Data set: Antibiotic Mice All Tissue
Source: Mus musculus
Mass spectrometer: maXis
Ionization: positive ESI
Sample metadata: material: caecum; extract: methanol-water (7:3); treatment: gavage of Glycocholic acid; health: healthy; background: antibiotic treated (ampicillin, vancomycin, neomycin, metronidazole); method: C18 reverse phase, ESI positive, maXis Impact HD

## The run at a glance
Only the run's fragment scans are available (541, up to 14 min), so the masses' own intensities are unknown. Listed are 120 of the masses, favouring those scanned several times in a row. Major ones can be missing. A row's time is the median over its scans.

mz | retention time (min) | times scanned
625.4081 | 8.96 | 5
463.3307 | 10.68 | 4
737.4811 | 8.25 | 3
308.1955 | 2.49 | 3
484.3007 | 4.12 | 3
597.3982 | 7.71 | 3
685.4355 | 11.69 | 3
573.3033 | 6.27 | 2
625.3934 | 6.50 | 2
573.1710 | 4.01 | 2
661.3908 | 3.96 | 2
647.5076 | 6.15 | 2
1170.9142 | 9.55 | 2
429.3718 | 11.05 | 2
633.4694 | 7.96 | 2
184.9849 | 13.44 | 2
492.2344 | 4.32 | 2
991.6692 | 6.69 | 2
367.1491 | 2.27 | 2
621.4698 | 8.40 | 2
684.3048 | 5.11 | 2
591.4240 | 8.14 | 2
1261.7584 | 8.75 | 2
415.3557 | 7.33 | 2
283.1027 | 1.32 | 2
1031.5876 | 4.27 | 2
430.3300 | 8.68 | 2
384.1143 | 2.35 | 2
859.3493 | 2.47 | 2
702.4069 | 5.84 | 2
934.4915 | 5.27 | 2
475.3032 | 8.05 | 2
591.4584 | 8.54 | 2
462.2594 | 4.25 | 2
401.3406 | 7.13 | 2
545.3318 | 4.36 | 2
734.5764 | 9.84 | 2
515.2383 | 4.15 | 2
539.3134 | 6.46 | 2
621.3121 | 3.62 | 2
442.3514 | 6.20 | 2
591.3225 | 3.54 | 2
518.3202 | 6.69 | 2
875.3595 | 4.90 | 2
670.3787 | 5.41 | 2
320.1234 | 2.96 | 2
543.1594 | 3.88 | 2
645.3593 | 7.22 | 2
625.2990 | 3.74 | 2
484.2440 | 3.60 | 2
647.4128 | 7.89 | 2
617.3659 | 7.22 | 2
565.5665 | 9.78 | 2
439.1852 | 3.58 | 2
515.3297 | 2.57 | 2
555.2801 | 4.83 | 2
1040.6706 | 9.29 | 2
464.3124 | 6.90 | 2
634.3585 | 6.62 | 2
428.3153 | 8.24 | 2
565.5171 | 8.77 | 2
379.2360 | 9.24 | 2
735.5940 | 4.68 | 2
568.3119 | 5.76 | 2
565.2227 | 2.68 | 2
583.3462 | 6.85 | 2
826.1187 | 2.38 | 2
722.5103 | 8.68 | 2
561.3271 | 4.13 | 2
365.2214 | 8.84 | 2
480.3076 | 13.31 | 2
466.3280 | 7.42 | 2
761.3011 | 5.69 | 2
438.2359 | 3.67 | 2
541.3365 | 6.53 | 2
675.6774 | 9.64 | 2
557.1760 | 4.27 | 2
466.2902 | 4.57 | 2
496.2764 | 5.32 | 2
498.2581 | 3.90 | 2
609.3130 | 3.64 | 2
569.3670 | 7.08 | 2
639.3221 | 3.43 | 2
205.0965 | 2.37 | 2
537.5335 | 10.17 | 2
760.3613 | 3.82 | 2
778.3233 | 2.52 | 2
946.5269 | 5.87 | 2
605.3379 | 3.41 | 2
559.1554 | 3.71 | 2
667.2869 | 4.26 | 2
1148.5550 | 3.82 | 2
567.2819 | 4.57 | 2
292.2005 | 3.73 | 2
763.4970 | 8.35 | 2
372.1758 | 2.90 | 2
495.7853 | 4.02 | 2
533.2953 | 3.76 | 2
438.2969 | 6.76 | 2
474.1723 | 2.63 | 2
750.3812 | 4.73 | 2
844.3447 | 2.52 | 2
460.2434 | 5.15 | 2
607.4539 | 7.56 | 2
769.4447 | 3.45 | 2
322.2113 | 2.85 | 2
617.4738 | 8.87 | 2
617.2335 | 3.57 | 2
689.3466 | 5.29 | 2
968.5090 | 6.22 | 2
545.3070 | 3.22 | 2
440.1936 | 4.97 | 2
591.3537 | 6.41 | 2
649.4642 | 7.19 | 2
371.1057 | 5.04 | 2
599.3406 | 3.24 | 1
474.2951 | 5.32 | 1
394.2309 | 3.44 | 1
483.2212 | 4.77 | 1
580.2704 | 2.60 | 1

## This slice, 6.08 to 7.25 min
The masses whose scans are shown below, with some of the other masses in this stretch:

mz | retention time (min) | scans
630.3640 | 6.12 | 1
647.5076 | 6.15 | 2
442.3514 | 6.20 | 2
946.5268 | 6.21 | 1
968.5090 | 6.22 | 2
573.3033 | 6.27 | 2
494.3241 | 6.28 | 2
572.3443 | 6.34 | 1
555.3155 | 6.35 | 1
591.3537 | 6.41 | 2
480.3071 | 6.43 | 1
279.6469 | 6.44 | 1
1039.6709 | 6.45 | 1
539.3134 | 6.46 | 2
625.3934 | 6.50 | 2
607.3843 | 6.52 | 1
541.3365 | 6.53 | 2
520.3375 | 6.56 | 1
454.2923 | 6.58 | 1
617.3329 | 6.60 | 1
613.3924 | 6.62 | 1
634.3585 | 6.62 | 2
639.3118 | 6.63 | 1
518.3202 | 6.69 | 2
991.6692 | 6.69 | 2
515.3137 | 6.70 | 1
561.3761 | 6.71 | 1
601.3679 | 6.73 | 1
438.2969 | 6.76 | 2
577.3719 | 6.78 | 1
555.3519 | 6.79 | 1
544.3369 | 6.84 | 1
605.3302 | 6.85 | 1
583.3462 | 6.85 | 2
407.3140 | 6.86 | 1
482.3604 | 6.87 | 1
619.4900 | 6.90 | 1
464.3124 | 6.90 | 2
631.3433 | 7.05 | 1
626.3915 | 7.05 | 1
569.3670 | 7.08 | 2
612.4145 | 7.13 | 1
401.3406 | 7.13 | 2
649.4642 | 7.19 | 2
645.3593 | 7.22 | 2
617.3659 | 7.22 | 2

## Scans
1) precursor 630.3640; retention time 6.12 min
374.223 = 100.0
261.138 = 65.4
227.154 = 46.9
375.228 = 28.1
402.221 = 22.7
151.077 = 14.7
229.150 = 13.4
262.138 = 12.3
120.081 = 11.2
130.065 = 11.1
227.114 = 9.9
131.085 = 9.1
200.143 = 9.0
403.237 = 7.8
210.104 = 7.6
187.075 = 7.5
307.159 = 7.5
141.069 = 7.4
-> Low-mass fragments fit 141.069 C11H9+, 131.085 C10H11+, 130.065 C9H8N+, 120.081 C8H10N+.

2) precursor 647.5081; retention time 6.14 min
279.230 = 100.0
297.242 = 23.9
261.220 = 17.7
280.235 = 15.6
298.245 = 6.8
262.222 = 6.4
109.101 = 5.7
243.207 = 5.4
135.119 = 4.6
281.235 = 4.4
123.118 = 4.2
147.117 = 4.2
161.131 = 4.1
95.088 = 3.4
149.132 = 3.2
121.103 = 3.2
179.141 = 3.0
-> Ion formula probably C36H71O9+. Estimated probability 0.57.
Peak assignments: 109.101 C8H13+ | 147.117 C11H15+ | 161.131 C12H17+ | 261.220 C18H29O+ | 279.230 C18H31O2+ | 297.242 C18H33O3+

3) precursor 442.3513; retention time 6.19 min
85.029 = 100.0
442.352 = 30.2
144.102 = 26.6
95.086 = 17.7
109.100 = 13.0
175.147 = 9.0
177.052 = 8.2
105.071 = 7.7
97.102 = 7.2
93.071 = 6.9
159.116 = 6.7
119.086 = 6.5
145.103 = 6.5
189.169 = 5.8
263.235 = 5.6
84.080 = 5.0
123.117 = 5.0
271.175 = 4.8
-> CAR 18:1;O, C25H47NO5, [M+H]+; acylcarnitine by its class-specific fragments.
Peak assignments: 84.080 C5H10N+ | 95.086 C7H11+ | 97.102 C7H13+ | 119.086 C9H11+ | 123.117 C9H15+ | 144.102 C7H14NO2+ | 159.116 C12H15+ | 175.147 C13H19+ | 442.352 precursor

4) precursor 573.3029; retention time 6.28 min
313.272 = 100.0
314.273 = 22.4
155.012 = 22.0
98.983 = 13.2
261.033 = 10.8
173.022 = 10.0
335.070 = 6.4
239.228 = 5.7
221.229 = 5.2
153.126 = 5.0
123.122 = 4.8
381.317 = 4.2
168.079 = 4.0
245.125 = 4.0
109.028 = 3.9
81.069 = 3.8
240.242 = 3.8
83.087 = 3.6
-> Probably LPI 16:0, C25H49O12P, as [M+H]+. Estimated probability 0.84.
Peak assignments: 98.983 H4O4P+ | 313.272 C19H37O3+

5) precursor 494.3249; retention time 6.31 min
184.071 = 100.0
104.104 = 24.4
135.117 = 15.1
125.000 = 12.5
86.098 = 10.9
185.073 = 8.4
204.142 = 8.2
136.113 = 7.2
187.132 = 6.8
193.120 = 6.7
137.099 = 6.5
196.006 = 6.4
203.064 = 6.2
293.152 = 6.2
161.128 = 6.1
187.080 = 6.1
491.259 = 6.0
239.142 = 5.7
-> Ion formula probably C24H49NO7P+.

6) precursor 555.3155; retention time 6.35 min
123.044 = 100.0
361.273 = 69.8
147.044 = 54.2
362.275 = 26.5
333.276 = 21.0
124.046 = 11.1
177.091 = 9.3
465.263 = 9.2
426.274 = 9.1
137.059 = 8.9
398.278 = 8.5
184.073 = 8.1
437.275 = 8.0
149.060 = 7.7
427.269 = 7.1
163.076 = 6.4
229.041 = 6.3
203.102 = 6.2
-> Likely formula C29H46O10 ([M+H]+, ion C29H47O10+). Estimated probability 0.92.
Peak assignments: 123.044 C7H7O2+ | 137.059 C8H9O2+ | 147.044 C9H7O2+ | 177.091 C11H13O2+ | 333.276 C22H37O2+ | 361.273 C23H37O3+ | 427.269 C23H39O7+ | 437.275 C21H41O9+ | 465.263 C29H37O5+

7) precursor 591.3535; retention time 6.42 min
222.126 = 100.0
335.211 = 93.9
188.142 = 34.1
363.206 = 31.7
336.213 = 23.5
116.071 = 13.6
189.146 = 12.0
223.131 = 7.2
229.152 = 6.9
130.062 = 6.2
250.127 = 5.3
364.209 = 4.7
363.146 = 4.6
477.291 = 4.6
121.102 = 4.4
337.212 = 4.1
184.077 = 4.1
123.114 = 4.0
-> Ion formula probably C34H47N4O5+. Estimated probability 0.63.
Peak assignments: 116.071 C5H10NO2+ | 188.142 C13H18N+ | 222.126 C16H16N+ | 335.211 C22H27N2O+ | 337.212 C18H29N2O4+ | 363.206 C23H27N2O2+

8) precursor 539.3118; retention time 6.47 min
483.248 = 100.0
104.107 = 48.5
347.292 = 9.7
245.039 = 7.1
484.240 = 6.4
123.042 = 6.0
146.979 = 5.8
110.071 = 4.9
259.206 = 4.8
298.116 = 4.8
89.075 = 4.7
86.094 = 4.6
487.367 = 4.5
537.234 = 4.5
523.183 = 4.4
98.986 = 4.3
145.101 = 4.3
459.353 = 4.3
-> Precursor loses C4H8 to 483.248. Low-mass fragments fit 104.107 C5H14NO+. Possible markers: 104.107 (choline).

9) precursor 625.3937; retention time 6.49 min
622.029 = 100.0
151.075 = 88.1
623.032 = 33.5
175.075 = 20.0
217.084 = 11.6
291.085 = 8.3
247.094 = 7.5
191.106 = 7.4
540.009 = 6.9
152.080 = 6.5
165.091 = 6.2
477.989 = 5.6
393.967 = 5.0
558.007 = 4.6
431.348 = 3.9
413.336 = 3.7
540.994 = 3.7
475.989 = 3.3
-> Likely formula C34H56O10 ([M+H]+, ion C34H57O10+). Some main peaks are unassigned, so the spectrum may be mixed.

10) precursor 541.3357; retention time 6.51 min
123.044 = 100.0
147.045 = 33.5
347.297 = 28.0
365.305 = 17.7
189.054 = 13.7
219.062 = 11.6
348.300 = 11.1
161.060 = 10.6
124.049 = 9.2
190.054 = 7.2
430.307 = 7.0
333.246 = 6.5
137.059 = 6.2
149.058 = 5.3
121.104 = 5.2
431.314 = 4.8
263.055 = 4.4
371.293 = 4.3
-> Ion formula probably C29H49O9+. Estimated probability 0.87.
Peak assignments: 123.044 C7H7O2+ | 137.059 C8H9O2+ | 147.045 C9H7O2+ | 189.054 C11H9O3+ | 263.055 C13H11O6+ | 365.305 C23H41O3+ | 371.293 C25H39O2+ | 431.314 C27H43O4+

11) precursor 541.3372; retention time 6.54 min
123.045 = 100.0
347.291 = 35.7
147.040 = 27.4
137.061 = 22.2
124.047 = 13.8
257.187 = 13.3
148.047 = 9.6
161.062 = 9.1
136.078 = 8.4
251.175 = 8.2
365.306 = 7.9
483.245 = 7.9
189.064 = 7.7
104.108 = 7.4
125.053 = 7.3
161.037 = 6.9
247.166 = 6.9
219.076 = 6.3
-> Ion formula probably C29H49O9+. This scan alone may not settle the call.

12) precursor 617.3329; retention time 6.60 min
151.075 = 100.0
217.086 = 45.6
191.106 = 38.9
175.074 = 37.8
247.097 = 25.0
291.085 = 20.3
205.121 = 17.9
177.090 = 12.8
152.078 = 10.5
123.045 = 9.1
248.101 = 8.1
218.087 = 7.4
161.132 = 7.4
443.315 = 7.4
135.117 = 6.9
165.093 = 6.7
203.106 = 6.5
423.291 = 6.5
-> Ion formula probably C34H49O10+. Estimated probability 0.75.
Peak assignments: 135.117 C10H15+ | 151.075 C9H11O2+ | 161.132 C12H17+ | 175.074 C11H11O2+ | 177.090 C11H13O2+ | 191.106 C12H15O2+ | 203.106 C13H15O2+ | 205.121 C13H17O2+ | 217.086 C13H13O3+ | 291.085 C15H15O6+ | 443.315 C28H43O4+

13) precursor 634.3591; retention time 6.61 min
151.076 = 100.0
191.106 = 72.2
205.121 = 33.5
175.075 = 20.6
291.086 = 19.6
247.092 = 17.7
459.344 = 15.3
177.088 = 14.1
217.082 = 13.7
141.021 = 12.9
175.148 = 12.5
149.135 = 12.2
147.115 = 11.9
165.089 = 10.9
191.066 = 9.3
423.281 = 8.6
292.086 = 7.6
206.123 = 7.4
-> Ion formula probably C34H52NO10+. This ion alone may not settle the call. Estimated probability 0.78.
Peak assignments: 151.076 C9H11O2+ | 175.075 C11H11O2+ | 175.148 C13H19+ | 191.106 C12H15O2+ | 205.121 C13H17O2+ | 291.086 C15H15O6+ | 459.344 C29H47O4+

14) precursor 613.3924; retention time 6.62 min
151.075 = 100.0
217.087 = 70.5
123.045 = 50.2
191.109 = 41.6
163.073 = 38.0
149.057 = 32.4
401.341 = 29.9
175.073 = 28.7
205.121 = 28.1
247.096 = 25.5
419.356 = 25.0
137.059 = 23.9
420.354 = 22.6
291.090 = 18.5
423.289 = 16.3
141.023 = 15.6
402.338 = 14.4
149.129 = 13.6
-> Low-mass fragments fit 151.075 C9H11O2+, 149.129 C6H17N2O2+.

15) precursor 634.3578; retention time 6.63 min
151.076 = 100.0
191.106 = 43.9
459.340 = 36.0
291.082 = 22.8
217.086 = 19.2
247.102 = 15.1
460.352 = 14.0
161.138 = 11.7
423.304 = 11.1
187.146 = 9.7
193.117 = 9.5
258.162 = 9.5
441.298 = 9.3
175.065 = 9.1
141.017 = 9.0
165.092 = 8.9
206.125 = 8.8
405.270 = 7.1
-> Ion formula probably C34H52NO10+. This ion alone may not settle the call.

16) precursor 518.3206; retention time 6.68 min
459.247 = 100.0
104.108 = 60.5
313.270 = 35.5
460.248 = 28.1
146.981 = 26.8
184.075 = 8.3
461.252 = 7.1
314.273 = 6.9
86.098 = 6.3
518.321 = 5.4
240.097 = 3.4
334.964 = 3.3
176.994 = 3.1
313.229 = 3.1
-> Lipid LPC 16:0 (C24H50NO7P, [M+Na]+); chains and positions are not fixed. Estimated probability 0.95.
Peak assignments: 104.108 C5H14NO+ | 146.981 C2H5NaO4P+ | 184.075 C12H10NO+ | 459.247 C21H41NaO7P+ loss of C3H9N | 518.321 precursor

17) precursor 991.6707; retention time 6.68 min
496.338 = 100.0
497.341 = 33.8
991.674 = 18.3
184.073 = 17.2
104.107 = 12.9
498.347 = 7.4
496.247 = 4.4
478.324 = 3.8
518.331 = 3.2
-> Elutes with scan 16, and the two masses fit one molecule, C24H50NO7P, as [M+Na]+ there and [2M+H]+ here. That would make the ion C48H101N2O14P2+.
Peak assignments: 104.107 C5H14NO+ | 184.073 C5H15NO4P+ | 496.338 C24H51NO7P+ | 991.674 precursor

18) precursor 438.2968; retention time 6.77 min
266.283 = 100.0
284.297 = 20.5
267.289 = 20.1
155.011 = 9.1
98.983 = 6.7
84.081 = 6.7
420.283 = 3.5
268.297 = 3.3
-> A weak lead: LPE O-16:1, C21H44NO6P, [M+H]+. This scan alone may not settle the call. Estimated probability 0.68.
Peak assignments: 84.081 C5H10N+ | 98.983 H4O4P+ | 266.283 C18H36N+

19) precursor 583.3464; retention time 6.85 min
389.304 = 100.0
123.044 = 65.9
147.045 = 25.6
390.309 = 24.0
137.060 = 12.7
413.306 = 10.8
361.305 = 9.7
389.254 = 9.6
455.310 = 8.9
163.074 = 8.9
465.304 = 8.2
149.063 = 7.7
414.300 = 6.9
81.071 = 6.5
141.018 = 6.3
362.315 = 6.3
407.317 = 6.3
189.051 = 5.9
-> Low-mass fragments fit 141.018 C6H5O4+, 137.060 C8H9O2+, 123.044 C7H7O2+.

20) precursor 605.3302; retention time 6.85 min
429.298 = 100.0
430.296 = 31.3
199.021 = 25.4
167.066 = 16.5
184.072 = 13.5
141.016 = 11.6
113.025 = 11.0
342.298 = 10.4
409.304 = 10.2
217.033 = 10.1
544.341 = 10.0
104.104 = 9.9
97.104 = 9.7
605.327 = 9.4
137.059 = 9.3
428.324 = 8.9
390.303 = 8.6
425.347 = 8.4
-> Ion formula probably C31H50NaO10+. This ion alone may not settle the call. Estimated probability 0.71.
Peak assignments: 137.059 C8H9O2+ | 141.016 C4H6NaO4+ | 167.066 C7H12NaO3+ | 199.021 C6H8NaO6+ | 217.033 C8H9O7+ | 605.327 precursor

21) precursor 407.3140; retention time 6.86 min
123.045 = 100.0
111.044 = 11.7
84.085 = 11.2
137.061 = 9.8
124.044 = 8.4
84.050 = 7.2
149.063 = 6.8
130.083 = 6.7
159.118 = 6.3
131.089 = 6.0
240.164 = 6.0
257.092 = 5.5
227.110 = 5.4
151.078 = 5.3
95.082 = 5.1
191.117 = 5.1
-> Ion formula probably C25H43O4+. Estimated probability 0.56.
Peak assignments: 111.044 C6H7O2+ | 123.045 C7H7O2+

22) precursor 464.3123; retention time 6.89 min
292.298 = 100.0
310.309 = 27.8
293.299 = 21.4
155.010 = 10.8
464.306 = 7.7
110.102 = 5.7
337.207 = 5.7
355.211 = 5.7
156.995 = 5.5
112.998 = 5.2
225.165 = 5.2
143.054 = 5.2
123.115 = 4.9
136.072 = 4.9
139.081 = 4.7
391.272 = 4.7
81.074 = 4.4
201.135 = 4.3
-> A weak lead: LPE O-18:2, C23H46NO6P, [M+H]+. Estimated probability 0.53.
Peak assignments: 155.010 C3H8O5P+ | 292.298 C20H38N+ | 310.309 C20H40NO+

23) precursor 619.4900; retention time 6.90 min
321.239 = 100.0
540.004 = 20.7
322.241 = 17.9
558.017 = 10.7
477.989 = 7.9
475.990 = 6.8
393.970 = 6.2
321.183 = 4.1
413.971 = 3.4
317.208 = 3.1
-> Composition C36H68NaO6+; not identified further. Estimated probability 0.90.
Peak assignments: 321.239 C18H34NaO3+

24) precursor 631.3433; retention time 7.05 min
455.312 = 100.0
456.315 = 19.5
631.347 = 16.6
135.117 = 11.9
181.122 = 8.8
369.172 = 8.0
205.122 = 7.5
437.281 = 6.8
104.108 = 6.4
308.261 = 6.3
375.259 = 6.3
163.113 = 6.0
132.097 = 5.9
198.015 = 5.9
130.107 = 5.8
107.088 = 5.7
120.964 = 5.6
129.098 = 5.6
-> Ion formula probably C33H52NaO10+. Estimated probability 0.54.
Peak assignments: 135.117 C10H15+ | 181.122 C11H17O2+ | 205.122 C13H17O2+ | 455.312 C27H44NaO4+ | 631.347 precursor

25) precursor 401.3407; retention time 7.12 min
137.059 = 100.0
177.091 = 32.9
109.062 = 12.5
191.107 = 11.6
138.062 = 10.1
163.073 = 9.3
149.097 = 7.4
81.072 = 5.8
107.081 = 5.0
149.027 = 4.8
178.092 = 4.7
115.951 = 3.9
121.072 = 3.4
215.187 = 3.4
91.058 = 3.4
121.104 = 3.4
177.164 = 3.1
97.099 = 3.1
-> Composition C27H45O2+; not identified further. This scan alone may not settle the call. Estimated probability 0.93.
Peak assignments: 137.059 C8H9O2+ | 177.091 C11H13O2+ | 191.107 C12H15O2+
Possible structures for C27H44O2 [M+H]+ (probability): CC(=CCCC1(C)CCc2cc(O)cc(C)c2O1)CCCC(C)CCCC(C)C 12% | CC(=CCCC(C)CCCC1(C)CCc2cc(O)cc(C)c2O1)CCCC(C)C 10% | CC(C)=CCCC(C)CCCC(C)CCCC1(C)CCc2cc(O)cc(C)c2O1 6% | none of these 72%

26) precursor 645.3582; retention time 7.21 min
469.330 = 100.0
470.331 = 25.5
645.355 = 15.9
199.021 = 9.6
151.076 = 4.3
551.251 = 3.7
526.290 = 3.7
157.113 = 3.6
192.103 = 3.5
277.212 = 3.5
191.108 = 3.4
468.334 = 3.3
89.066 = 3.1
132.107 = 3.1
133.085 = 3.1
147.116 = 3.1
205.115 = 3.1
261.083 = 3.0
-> Ion formula probably C34H54NaO10+. Estimated probability 0.65.
Peak assignments: 199.021 C6H8NaO6+ | 645.355 precursor

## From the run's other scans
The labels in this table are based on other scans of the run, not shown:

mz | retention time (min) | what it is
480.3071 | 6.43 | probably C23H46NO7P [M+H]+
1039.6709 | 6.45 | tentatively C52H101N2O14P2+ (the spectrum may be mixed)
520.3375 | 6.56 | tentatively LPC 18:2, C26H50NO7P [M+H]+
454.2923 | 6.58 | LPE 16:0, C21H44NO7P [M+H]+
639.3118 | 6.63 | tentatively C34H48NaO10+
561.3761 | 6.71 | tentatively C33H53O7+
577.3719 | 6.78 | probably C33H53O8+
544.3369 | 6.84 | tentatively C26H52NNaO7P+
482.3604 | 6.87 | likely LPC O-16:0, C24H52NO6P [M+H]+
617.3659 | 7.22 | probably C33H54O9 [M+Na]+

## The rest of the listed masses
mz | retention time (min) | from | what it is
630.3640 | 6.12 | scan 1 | unknown
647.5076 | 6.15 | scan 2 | tentatively C36H71O9+
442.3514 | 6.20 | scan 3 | CAR 18:1;O, C25H47NO5 [M+H]+
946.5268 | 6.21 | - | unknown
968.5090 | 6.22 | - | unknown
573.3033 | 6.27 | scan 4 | likely LPI 16:0, C25H49O12P [M+H]+
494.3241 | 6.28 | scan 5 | tentatively C24H49NO7P+
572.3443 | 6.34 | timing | probably [M+NH4]+ of the molecule that gives 555.3155 (C29H46O10)
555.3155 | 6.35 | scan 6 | probably C29H46O10 [M+H]+
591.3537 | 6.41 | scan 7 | tentatively C34H47N4O5+
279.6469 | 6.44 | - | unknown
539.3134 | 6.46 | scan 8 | unknown
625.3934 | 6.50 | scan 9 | probably C34H56O10 [M+H]+ (the spectrum may be mixed)
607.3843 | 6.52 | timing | probably [M+H-H2O]+ of the molecule that gives 625.3934 (C34H56O10)
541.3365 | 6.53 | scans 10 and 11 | tentatively C29H49O9+
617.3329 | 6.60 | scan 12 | tentatively C34H49O10+
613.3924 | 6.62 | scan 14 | unknown
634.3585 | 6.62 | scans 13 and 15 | tentatively C34H52NO10+
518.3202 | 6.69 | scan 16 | LPC 16:0, C24H50NO7P [M+Na]+
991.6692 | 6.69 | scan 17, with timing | probably [2M+H]+ of the molecule that gives 518.3202 (LPC 16:0)
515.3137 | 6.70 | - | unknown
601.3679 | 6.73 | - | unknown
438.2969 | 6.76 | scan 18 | tentatively LPE O-16:1, C21H44NO6P [M+H]+
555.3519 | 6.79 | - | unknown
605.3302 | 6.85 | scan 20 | tentatively C31H50NaO10+
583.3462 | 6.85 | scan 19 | unknown
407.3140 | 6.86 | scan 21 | tentatively C25H43O4+
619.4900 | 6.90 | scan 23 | C36H68NaO6+
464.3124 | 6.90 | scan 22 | tentatively LPE O-18:2, C23H46NO6P [M+H]+
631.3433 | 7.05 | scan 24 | tentatively C33H52NaO10+
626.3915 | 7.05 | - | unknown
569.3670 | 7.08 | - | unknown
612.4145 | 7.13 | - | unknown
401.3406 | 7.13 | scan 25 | probably C27H45O2+
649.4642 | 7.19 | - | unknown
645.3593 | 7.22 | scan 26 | tentatively C34H54NaO10+

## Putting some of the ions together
- At 6.35 min, 2 masses probably come from one molecule, C29H46O10: 555.3155 [M+H]+ and 572.3443 [M+NH4]+.
- At 6.50 min, 2 masses probably come from one molecule, C34H56O10: 625.3934 [M+H]+ and 607.3843 [M+H-H2O]+.
- At 6.69 min, 2 masses probably come from one molecule, LPC 16:0 (C24H50NO7P): 518.3202 [M+Na]+ and 991.6692 [2M+H]+.